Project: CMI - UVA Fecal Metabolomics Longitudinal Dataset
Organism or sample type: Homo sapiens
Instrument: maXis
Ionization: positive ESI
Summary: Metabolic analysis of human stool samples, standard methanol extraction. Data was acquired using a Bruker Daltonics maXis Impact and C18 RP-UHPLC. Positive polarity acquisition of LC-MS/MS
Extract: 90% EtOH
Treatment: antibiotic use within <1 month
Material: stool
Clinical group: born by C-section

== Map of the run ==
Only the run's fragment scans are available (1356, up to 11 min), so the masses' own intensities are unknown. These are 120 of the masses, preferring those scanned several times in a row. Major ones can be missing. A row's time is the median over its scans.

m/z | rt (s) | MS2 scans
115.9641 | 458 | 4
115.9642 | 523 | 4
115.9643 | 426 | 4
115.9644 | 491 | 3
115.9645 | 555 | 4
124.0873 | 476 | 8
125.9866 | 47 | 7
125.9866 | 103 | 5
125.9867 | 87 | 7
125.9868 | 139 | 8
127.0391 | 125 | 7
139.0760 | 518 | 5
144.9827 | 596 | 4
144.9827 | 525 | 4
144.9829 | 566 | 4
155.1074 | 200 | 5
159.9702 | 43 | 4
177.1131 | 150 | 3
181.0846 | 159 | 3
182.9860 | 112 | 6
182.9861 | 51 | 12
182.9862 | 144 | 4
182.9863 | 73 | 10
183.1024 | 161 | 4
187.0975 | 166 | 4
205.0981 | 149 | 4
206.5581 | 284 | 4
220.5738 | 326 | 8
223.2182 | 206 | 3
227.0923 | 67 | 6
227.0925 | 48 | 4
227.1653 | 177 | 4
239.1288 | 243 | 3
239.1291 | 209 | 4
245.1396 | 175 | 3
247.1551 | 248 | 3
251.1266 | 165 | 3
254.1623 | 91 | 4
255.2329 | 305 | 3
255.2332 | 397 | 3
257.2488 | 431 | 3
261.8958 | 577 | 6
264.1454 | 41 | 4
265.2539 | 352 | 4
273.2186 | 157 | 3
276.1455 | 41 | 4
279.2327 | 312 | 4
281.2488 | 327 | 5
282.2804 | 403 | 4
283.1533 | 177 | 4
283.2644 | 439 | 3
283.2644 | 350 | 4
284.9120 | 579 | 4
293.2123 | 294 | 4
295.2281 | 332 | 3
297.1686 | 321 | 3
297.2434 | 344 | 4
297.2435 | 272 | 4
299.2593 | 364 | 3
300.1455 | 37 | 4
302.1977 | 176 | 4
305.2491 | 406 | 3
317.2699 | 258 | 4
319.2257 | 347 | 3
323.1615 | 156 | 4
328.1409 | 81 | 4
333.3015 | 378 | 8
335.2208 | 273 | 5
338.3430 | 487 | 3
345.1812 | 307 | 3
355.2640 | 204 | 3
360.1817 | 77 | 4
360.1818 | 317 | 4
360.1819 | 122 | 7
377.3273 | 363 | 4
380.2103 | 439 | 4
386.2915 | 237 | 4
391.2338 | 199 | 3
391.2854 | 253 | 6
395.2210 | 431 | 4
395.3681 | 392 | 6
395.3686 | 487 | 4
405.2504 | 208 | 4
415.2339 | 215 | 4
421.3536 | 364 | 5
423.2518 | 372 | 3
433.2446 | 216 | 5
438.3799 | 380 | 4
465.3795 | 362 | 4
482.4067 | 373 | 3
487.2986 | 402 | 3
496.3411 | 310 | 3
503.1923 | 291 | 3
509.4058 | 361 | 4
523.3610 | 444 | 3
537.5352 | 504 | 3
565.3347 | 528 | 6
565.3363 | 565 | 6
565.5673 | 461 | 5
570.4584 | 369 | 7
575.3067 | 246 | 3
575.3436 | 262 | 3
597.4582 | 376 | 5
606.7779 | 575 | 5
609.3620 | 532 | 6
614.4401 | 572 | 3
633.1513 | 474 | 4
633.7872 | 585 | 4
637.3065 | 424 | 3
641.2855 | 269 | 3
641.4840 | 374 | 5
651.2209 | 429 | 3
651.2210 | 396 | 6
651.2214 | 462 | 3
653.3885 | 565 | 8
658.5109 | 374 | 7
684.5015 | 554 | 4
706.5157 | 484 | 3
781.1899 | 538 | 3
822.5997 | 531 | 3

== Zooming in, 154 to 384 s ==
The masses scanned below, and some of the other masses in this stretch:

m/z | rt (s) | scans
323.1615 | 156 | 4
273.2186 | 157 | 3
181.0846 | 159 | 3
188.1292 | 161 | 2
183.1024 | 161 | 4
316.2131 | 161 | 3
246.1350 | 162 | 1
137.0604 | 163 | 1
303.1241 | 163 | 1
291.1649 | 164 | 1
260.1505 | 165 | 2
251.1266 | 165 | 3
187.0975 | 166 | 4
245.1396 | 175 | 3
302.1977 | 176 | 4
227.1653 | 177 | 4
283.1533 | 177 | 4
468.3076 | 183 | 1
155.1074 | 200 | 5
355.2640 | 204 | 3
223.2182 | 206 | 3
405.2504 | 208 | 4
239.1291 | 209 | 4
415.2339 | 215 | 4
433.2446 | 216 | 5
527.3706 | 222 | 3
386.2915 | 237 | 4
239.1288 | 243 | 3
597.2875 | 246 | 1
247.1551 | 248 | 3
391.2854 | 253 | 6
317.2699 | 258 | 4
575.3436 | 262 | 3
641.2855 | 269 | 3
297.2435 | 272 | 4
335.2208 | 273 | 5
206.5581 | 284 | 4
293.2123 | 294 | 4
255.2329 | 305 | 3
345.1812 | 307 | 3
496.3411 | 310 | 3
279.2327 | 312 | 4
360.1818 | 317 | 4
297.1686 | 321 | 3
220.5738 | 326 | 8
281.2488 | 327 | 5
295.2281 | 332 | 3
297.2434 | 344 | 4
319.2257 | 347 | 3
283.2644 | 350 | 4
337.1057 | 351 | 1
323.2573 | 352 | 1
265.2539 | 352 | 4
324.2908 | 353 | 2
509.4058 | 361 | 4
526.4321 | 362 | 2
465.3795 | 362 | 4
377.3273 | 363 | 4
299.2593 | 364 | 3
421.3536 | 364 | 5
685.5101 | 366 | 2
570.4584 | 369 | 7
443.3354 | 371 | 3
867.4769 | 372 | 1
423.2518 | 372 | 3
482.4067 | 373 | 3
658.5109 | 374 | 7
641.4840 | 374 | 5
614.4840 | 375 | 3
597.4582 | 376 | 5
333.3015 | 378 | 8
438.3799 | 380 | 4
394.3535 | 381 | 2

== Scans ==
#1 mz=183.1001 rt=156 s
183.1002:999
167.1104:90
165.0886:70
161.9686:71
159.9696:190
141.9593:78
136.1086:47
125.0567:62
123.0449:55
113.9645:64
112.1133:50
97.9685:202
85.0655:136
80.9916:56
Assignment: Neutral losses: H2O to 165.0886. No confident formula. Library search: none.

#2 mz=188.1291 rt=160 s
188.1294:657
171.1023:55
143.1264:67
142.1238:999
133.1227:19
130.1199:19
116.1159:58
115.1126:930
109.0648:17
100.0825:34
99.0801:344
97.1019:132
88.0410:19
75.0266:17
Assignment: [M+H]+ of C9H17NO3; best candidate, uncertain: 2-amino-4-oxononanoic acid, CCCCCC(=O)CC(N)C(=O)O. Class: Carboxylic acids and derivatives.
Possible structures for C9H17NO3 [M+H]+ (probability): 2-amino-4-oxononanoic acid, CCCCCC(=O)CC(N)C(=O)O, p=0.64; not listed, p=0.36
Peak assignments: 97.1019 C7H13+ (loss of C2H5NO3); 99.0801 C6H11O+ (loss of C3H7NO2); 115.1126 C7H15O+ (loss of C2H3NO2); 142.1238 C8H16NO+ (loss of CH2O2); 171.1023 C9H15O3+ (loss of NH3); 188.1294 precursor

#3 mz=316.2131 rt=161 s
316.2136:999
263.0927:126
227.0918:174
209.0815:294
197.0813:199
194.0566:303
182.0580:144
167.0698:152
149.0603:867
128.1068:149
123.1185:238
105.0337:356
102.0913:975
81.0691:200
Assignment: Composition C16H30NO5+; not identified further. This scan alone may not settle the call.
Peak assignments: 81.0691 C6H9+; 102.0913 C5H12NO+; 105.0337 C7H5O+; 123.1185 C9H15+; 128.1068 C7H14NO+; 149.0603 C9H9O2+; 167.0698 C9H11O3+

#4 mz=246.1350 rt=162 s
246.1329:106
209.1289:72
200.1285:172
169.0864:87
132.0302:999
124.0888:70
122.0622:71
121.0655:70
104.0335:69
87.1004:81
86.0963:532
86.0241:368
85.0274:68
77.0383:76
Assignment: C11H20NO5+; most likely C11H19NO5 as [M+H]+. No structure assigned.
Possible structures for C11H19NO5 [M+H]+ (probability): 2-(4-carboxybutanoylamino)-4-methylpentanoic acid, CC(C)CC(NC(=O)CCCC(=O)O)C(=O)O, p=0.12; CC(=O)C(C)(CO)C(=O)NC(C(=O)O)C(C)C (in silico), p=0.03; not listed, p=0.85
Peak assignments: 77.0383 C6H5+; 86.0241 C3H4NO2+; 86.0963 C5H12N+; 104.0335 C3H6NO3+; 121.0655 C8H9O+; 132.0302 C4H6NO4+; 169.0864 C9H13O3+ (loss of C2H7NO2); 200.1285 C10H18NO3+ (loss of CH2O2); 246.1329 precursor

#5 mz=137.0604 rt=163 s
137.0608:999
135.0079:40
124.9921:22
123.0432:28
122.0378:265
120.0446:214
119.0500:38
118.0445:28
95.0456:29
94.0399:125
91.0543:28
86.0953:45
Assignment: Neutral losses: H2O to 119.0500, CH2O2 to 91.0543. Small ions: 91.0543 C7H7+. No confident formula. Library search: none.

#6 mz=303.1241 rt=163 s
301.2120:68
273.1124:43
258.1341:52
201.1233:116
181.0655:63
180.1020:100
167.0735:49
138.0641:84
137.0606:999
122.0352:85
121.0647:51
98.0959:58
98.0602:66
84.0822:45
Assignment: C17H19O5+; most likely C17H18O5 as [M+H]+. No structure assigned.
Peak assignments: 121.0647 C8H9O+; 137.0606 C8H9O2+; 181.0655 C13H9O+; 273.1124 C16H17O4+ (loss of CH2O)

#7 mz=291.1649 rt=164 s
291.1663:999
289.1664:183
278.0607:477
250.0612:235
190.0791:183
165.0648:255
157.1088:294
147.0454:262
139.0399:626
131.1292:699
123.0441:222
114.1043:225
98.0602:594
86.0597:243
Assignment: Small ions: 131.1292 C5H15N4+, 86.0597 C4H8NO+. No confident formula. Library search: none.

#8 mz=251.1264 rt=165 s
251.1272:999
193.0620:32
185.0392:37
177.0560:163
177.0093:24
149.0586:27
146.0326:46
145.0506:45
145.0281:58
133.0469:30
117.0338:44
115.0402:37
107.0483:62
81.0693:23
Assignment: Ion formula probably C12H20NaO4+. Another ion of the same compound would help confirm this.

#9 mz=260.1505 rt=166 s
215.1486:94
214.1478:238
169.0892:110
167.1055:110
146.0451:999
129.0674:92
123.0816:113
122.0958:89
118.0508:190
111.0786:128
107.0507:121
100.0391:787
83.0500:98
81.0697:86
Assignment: Ion formula probably C12H22NO5+.
Peak assignments: 81.0697 C6H9+; 83.0500 C5H7O+; 100.0391 C4H6NO2+; 107.0507 C7H7O+; 118.0508 C4H8NO3+; 122.0958 C8H12N+; 123.0816 C8H11O+; 146.0451 C5H8NO4+

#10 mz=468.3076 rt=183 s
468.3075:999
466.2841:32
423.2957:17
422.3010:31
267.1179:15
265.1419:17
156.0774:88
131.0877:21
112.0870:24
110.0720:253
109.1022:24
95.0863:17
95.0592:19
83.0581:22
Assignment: Ion formula probably C24H42N3O6+.
Possible structures for C24H41N3O6 [M+H]+ (probability): CCCCCCCCC1OOC(CCCCCCCC(=O)NC(Cc2cnc[nH]2)C(=O)O)O1 (in silico), p=0.11; not listed, p=0.89
Peak assignments: 95.0863 C7H11+; 109.1022 C8H13+; 110.0720 C5H8N3+; 112.0870 C5H10N3+; 156.0774 C6H10N3O2+; 265.1419 C10H21N2O6+; 422.3010 C23H40N3O4+ (loss of CH2O2); 468.3075 precursor

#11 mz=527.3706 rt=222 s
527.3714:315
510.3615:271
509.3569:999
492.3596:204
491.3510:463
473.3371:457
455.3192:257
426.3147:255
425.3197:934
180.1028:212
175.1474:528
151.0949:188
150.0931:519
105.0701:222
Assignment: Ion formula probably C28H51N2O7+.
Peak assignments: 105.0701 C8H9+; 150.0931 C9H12NO+; 180.1028 C10H14NO2+; 425.3197 C27H41N2O2+; 491.3510 C28H47N2O5+ (loss of 2 H2O); 509.3569 C28H49N2O6+ (loss of H2O); 527.3714 precursor

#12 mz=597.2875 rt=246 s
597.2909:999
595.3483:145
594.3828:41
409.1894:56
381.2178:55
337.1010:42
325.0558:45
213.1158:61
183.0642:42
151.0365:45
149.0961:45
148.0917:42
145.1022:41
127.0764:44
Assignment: Composition C28H46NaO12+; not identified further. Another ion of the same compound would help confirm this.

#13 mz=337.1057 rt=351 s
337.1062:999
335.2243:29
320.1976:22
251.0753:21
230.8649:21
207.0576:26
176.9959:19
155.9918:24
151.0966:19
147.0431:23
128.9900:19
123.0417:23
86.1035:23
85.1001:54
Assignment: Ion formula probably C18H18NaO5+.

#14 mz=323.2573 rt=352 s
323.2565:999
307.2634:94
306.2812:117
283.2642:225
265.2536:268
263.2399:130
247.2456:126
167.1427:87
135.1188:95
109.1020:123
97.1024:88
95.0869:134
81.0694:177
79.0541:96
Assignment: Ion formula probably C18H36NaO3+.
Peak assignments: 79.0541 C6H7+; 81.0694 C6H9+; 95.0869 C7H11+; 97.1024 C7H13+; 109.1020 C8H13+; 135.1188 C10H15+; 263.2399 C18H31O+; 283.2642 C18H35O2+ (loss of HNaO); 323.2565 precursor

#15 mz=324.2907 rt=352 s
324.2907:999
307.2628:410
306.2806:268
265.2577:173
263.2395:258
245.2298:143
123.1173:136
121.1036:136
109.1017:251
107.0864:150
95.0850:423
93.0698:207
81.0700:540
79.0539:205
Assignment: C20H38NO2+; most likely C20H37NO2 as [M+H]+. No structure assigned.
Peak assignments: 79.0539 C6H7+; 81.0700 C6H9+; 93.0698 C7H9+; 95.0850 C7H11+; 107.0864 C8H11+; 109.1017 C8H13+; 123.1173 C9H15+; 263.2395 C18H31O+ (loss of C2H7NO); 306.2806 C20H36NO+ (loss of H2O); 307.2628 C20H35O2+ (loss of NH3); 324.2907 precursor

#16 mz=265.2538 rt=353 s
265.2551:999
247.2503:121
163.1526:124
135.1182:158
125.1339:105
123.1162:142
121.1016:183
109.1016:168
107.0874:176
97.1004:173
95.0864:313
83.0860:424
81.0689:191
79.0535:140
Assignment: Composition C18H33O+; not identified further. This scan alone may not settle the call.
Peak assignments: 79.0535 C6H7+; 83.0860 C6H11+; 95.0864 C7H11+; 97.1004 C7H13+; 107.0874 C8H11+; 109.1016 C8H13+; 121.1016 C9H13+; 123.1162 C9H15+; 125.1339 C9H17+; 135.1182 C10H15+; 265.2551 precursor

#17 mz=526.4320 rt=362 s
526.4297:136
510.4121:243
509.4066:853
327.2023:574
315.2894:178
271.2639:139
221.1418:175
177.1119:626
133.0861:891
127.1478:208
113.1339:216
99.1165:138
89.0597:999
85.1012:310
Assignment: C27H60NO8+; most likely C27H56O8 as [M+NH4]+. No structure assigned.
Possible structures for C27H56O8 [M+NH4]+ (probability): CCCCCCCCCCCCCOCCOCCOCCOCCOCCOCCOCCO, p=0.23; CC(C)CCCCCCCCCCOCCOCCOCCOCCOCCOCCOCCO, p=0.16; not listed, p=0.61
Peak assignments: 85.1012 C6H13+; 99.1165 C7H15+; 113.1339 C8H17+; 127.1478 C9H19+; 271.2639 C17H35O2+; 327.2023 C14H31O8+; 509.4066 C27H57O8+ (loss of NH3); 526.4297 precursor

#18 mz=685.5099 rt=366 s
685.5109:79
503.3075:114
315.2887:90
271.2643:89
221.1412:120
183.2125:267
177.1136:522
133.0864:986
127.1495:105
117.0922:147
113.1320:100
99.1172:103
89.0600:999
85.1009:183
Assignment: [M+H]+ of C35H72O12; a weak lead is CCCCCCCCCCCCCOCCOCCOCCOCCOCCOCCOCCOCCOCCOCCOCCO or something close to it. Class: Organooxygen compounds.
Possible structures for C35H72O12 [M+H]+ (probability): CCCCCCCCCCCCCOCCOCCOCCOCCOCCOCCOCCOCCOCCOCCOCCO, p=0.37; CC(C)CCCCCCCCCCOCCOCCOCCOCCOCCOCCOCCOCCOCCOCCOCCO, p=0.04; not listed, p=0.59
Peak assignments: 85.1009 C6H13+; 89.0600 C4H9O2+; 99.1172 C7H15+; 113.1320 C8H17+; 117.0922 C6H13O2+; 127.1495 C9H19+; 133.0864 C6H13O3+; 177.1136 C8H17O4+; 183.2125 C13H27+; 221.1412 C10H21O5+; 271.2643 C17H35O2+; 315.2887 C19H39O3+; 503.3075 C22H47O12+; 685.5109 precursor

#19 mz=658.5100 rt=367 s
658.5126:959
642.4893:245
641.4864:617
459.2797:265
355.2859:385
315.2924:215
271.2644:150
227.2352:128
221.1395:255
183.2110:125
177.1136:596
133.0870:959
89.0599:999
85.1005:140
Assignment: [M+NH4]+ of C33H68O11; a weak lead is C13-Alcohol-10-ethoxylate, CCCCCCCCCCCCCOCCOCCOCCOCCOCCOCCOCCOCCOCCOCCO or something close to it. Class: Organooxygen compounds.
Possible structures for C33H68O11 [M+NH4]+ (probability): C13-Alcohol-10-ethoxylate, CCCCCCCCCCCCCOCCOCCOCCOCCOCCOCCOCCOCCOCCOCCO, p=0.40; CC(C)CCCCCCCCCCOCCOCCOCCOCCOCCOCCOCCOCCOCCOCCO, p=0.07; not listed, p=0.53
Peak assignments: 85.1005 C6H13+; 89.0599 C4H9O2+; 133.0870 C6H13O3+; 177.1136 C8H17O4+; 183.2110 C13H27+; 221.1395 C10H21O5+; 271.2644 C17H35O2+; 315.2924 C19H39O3+; 355.2859 C21H39O4+; 459.2797 C20H43O11+; 641.4864 C33H69O11+ (loss of NH3); 658.5126 precursor

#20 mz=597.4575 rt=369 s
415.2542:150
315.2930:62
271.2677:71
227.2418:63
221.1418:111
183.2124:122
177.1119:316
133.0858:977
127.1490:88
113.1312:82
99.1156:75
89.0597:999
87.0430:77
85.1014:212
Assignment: C31H65O10+; most likely C31H64O10 as [M+H]+. No structure assigned.
Possible structures for C31H64O10 [M+H]+ (probability): CCCCCCCCCCCCCOCCOCCOCCOCCOCCOCCOCCOCCOCCO, p=0.35; CCCCCCCCCCC(C)COCCOCCOCCOCCOCCOCCOCCOCCOCCO, p=0.04; CC(C)CCCCCCCCCCOCCOCCOCCOCCOCCOCCOCCOCCOCCO, p=0.04; CCCCCCCC(CCCCC)OCCOCCOCCOCCOCCOCCOCCOCCOCCO, p=0.03; not listed, p=0.54
Peak assignments: 85.1014 C6H13+; 89.0597 C4H9O2+; 127.1490 C9H19+; 133.0858 C6H13O3+; 177.1119 C8H17O4+; 183.2124 C13H27+; 315.2930 C19H39O3+; 415.2542 C18H39O10+

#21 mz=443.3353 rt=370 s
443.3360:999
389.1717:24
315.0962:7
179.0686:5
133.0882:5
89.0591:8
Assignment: Ion formula probably C23H48NaO6+. Another ion of the same compound would help confirm this.

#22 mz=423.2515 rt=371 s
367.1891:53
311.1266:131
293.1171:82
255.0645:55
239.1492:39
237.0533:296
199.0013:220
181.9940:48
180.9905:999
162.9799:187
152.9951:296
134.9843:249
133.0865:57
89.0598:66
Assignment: Likely dibutyl 2-dibutoxyphosphorylbutanedioate, CCCCOC(=O)CC(C(=O)OCCCC)P(=O)(OCCCC)OCCCC (C20H39O7P, [M+H]+).
Possible structures for C20H39O7P [M+H]+ (probability): dibutyl 2-dibutoxyphosphorylbutanedioate, CCCCOC(=O)CC(C(=O)OCCCC)P(=O)(OCCCC)OCCCC, p=0.76; not listed, p=0.24
Peak assignments: 89.0598 C4H9O2+; 133.0865 C6H13O3+; 134.9843 C3H4O4P+; 152.9951 C3H6O5P+; 162.9799 C4H4O5P+; 180.9905 C4H6O6P+; 199.0013 C4H8O7P+; 237.0533 C8H14O6P+; 255.0645 C8H16O7P+; 293.1171 C12H22O6P+; 311.1266 C12H24O7P+; 367.1891 C16H32O7P+ (loss of C4H8)

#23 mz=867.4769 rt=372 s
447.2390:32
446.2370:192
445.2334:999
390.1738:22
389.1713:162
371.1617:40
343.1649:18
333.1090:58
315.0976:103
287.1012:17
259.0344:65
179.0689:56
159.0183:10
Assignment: Elutes with scan 22, and the two masses fit one molecule, C20H39O7P, as [M+H]+ there and [2M+Na]+ here. The ion is then C40H78NaO14P2+.
Peak assignments: 179.0689 C8H12NaO3+; 259.0344 C8H13NaO6P+

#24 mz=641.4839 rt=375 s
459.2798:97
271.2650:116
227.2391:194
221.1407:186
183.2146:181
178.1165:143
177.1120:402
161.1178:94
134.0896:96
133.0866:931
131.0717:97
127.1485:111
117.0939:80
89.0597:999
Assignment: Elutes with scan 19, and the two masses fit one molecule, C33H68O11, as [M+NH4]+ there and [M+H]+ here. [M+H]+ of C33H68O11; a weak lead is C13-Alcohol-10-ethoxylate, CCCCCCCCCCCCCOCCOCCOCCOCCOCCOCCOCCOCCOCCOCCO or something close to it. Class: Organooxygen compounds.
Possible structures for C33H68O11 [M+H]+ (probability): C13-Alcohol-10-ethoxylate, CCCCCCCCCCCCCOCCOCCOCCOCCOCCOCCOCCOCCOCCOCCO, p=0.34; CC(C)CCCCCCCCCCOCCOCCOCCOCCOCCOCCOCCOCCOCCOCCO, p=0.03; not listed, p=0.63
Peak assignments: 89.0597 C4H9O2+; 127.1485 C9H19+; 131.0717 C6H11O3+; 133.0866 C6H13O3+; 161.1178 C8H17O3+; 177.1120 C8H17O4+; 221.1407 C10H21O5+; 227.2391 C15H31O+; 271.2650 C17H35O2+; 459.2798 C20H43O11+

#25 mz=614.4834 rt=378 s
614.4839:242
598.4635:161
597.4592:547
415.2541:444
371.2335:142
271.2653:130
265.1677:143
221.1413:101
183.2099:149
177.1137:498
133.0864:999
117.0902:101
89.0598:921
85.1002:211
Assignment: Elutes with scan 20, and the two masses fit one molecule, C31H64O10, as [M+H]+ there and [M+NH4]+ here. [M+NH4]+ of C31H64O10; a weak lead is CCCCCCCCCCCCCOCCOCCOCCOCCOCCOCCOCCOCCOCCO or something close to it. Class: Organooxygen compounds.
Possible structures for C31H64O10 [M+NH4]+ (probability): CCCCCCCCCCCCCOCCOCCOCCOCCOCCOCCOCCOCCOCCO, p=0.37; CC(C)CCCCCCCCCCOCCOCCOCCOCCOCCOCCOCCOCCOCCO, p=0.06; CCCCCCCCCCC(C)COCCOCCOCCOCCOCCOCCOCCOCCOCCO, p=0.04; not listed, p=0.53
Peak assignments: 89.0598 C4H9O2+; 133.0864 C6H13O3+; 177.1137 C8H17O4+; 221.1413 C10H21O5+; 265.1677 C12H25O6+; 271.2653 C17H35O2+; 415.2541 C18H39O10+; 597.4592 C31H65O10+ (loss of NH3); 614.4839 precursor

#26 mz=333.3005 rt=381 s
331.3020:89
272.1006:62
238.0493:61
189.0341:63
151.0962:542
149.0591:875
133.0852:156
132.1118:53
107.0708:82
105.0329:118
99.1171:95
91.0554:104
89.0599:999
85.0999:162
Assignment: C19H41O4+; most likely C19H40O4 as [M+H]+. No structure assigned. This scan alone may not settle the call.
Possible structures for C19H40O4 [M+H]+ (probability): 2-[2-(2-tridecoxyethoxy)ethoxy]ethanol, CCCCCCCCCCCCCOCCOCCOCCO, p=0.31; not listed, p=0.69
Peak assignments: 91.0554 C7H7+; 99.1171 C7H15+; 107.0708 C4H11O3+; 151.0962 C6H15O4+

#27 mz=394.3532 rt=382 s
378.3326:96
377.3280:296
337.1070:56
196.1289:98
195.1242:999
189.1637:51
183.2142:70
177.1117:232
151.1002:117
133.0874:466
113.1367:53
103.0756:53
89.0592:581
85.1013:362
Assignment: C21H48NO5+; most likely C21H44O5 as [M+NH4]+. No structure assigned. Class: Organooxygen compounds. This scan alone may not settle the call.
Possible structures for C21H44O5 [M+NH4]+ (probability): 2-[2-[2-(2-tridecoxyethoxy)ethoxy]ethoxy]ethanol, CCCCCCCCCCCCCOCCOCCOCCOCCO, p=0.12; 2-[2-[2-(2-tridecan-7-yloxyethoxy)ethoxy]ethoxy]ethanol, CCCCCCC(CCCCCC)OCCOCCOCCOCCO, p=0.06; CCCCCCCCCCCC(C)OCCOCCOCCOCCO (in silico), p=0.04; not listed, p=0.78
Peak assignments: 85.1013 C6H13+; 103.0756 C5H11O2+; 189.1637 C14H21+; 195.1242 C8H19O5+; 377.3280 C21H45O5+ (loss of NH3)

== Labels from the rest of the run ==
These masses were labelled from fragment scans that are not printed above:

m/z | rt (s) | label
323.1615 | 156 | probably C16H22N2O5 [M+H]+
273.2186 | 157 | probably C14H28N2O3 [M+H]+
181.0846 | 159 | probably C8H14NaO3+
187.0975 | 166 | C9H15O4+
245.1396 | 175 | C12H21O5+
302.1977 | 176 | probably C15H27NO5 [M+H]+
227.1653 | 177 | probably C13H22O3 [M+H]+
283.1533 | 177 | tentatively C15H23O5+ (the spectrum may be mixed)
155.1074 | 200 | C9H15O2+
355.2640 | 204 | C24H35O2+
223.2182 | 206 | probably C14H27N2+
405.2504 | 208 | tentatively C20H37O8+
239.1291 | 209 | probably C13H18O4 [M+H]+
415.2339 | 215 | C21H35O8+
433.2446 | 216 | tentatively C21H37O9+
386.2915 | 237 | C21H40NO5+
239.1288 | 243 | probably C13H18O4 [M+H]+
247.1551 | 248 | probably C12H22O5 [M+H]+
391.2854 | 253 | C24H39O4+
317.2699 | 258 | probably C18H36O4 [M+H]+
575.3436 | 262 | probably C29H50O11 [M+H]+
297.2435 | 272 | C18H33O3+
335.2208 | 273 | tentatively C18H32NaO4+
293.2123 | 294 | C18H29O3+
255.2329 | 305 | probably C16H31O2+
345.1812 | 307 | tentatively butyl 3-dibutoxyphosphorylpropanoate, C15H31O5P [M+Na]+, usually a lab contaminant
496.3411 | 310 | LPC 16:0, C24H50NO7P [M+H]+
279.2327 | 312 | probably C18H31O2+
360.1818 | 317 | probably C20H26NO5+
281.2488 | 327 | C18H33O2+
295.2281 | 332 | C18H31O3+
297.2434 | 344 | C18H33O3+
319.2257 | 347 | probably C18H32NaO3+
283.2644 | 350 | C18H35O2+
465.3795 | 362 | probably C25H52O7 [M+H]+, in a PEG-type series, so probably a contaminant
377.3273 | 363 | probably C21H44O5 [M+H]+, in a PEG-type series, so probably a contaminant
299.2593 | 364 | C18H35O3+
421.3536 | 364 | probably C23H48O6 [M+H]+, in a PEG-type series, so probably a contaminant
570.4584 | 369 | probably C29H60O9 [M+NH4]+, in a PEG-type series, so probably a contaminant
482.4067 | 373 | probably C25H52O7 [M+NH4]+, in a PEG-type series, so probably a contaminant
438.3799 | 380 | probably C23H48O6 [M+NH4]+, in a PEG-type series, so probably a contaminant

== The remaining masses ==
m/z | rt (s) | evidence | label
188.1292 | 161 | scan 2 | tentatively 2-amino-4-oxononanoic acid, C9H17NO3 [M+H]+
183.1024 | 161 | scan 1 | no label
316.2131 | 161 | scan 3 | probably C16H30NO5+
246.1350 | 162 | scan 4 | probably C11H19NO5 [M+H]+
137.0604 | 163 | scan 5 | no label
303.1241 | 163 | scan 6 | probably C17H18O5 [M+H]+
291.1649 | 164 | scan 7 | no label
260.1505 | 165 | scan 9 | tentatively C12H22NO5+
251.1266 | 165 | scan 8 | tentatively C12H20NaO4+
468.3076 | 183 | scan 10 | tentatively C24H42N3O6+
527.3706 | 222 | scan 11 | tentatively C28H51N2O7+
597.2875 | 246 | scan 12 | probably C28H46NaO12+
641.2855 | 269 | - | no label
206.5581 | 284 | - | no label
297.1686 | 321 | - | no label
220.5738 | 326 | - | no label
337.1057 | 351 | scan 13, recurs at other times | tentatively C18H18NaO5+ (perhaps background, or a peak's tail)
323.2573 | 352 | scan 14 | tentatively C18H36NaO3+
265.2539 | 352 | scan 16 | probably C18H33O+
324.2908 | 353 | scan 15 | probably C20H37NO2 [M+H]+
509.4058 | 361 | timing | probably [M+H]+ of the molecule that gives 526.4321 (C27H56O8), in a PEG-type series, so probably a contaminant
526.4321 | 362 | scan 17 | probably C27H56O8 [M+NH4]+, in a PEG-type series, so probably a contaminant
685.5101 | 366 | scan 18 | tentatively CCCCCCCCCCCCCOCCOCCOCCOCCOCCOCCOCCOCCOCCOCCOCCO or an isomer, C35H72O12 [M+H]+, usually a lab contaminant
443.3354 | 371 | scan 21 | tentatively C23H48NaO6+
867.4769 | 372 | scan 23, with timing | probably [2M+Na]+ of the molecule that gives 423.2518 (likely dibutyl 2-dibutoxyphosphorylbutanedioate), usually a lab contaminant
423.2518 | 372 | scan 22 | likely dibutyl 2-dibutoxyphosphorylbutanedioate, C20H39O7P [M+H]+, usually a lab contaminant
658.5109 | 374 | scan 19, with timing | probably [M+NH4]+ of the molecule that gives 641.4840 (tentatively C13-Alcohol-10-ethoxylate or an isomer), usually a lab contaminant
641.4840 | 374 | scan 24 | tentatively C13-Alcohol-10-ethoxylate or an isomer, C33H68O11 [M+H]+, usually a lab contaminant
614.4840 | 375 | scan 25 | tentatively CCCCCCCCCCCCCOCCOCCOCCOCCOCCOCCOCCOCCOCCO or an isomer, C31H64O10 [M+NH4]+, usually a lab contaminant
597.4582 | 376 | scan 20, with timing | probably [M+H]+ of the molecule that gives 614.4840 (tentatively CCCCCCCCCCCCCOCCOCCOCCOCCOCCOCCOCCOCCOCCO or an isomer), usually a lab contaminant
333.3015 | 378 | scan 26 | probably C19H40O4 [M+H]+, in a PEG-type series, so probably a contaminant
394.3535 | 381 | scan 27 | probably C21H44O5 [M+NH4]+, in a PEG-type series, so probably a contaminant

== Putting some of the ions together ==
- At 362 s, 2 masses probably come from one molecule, C27H56O8, in a PEG-type series, so probably a contaminant: 526.4321 [M+NH4]+ and 509.4058 [M+H]+.
- At 372 s, 2 masses probably come from one molecule, likely dibutyl 2-dibutoxyphosphorylbutanedioate (C20H39O7P), usually a lab contaminant: 423.2518 [M+H]+ and 867.4769 [2M+Na]+.
- At 374 s, 2 masses probably come from one molecule, tentatively C13-Alcohol-10-ethoxylate or an isomer (C33H68O11), usually a lab contaminant: 641.4840 [M+H]+ and 658.5109 [M+NH4]+.
- At 375 s, 2 masses probably come from one molecule, tentatively CCCCCCCCCCCCCOCCOCCOCCOCCOCCOCCOCCOCCOCCO or an isomer (C31H64O10), usually a lab contaminant: 614.4840 [M+NH4]+ and 597.4582 [M+H]+.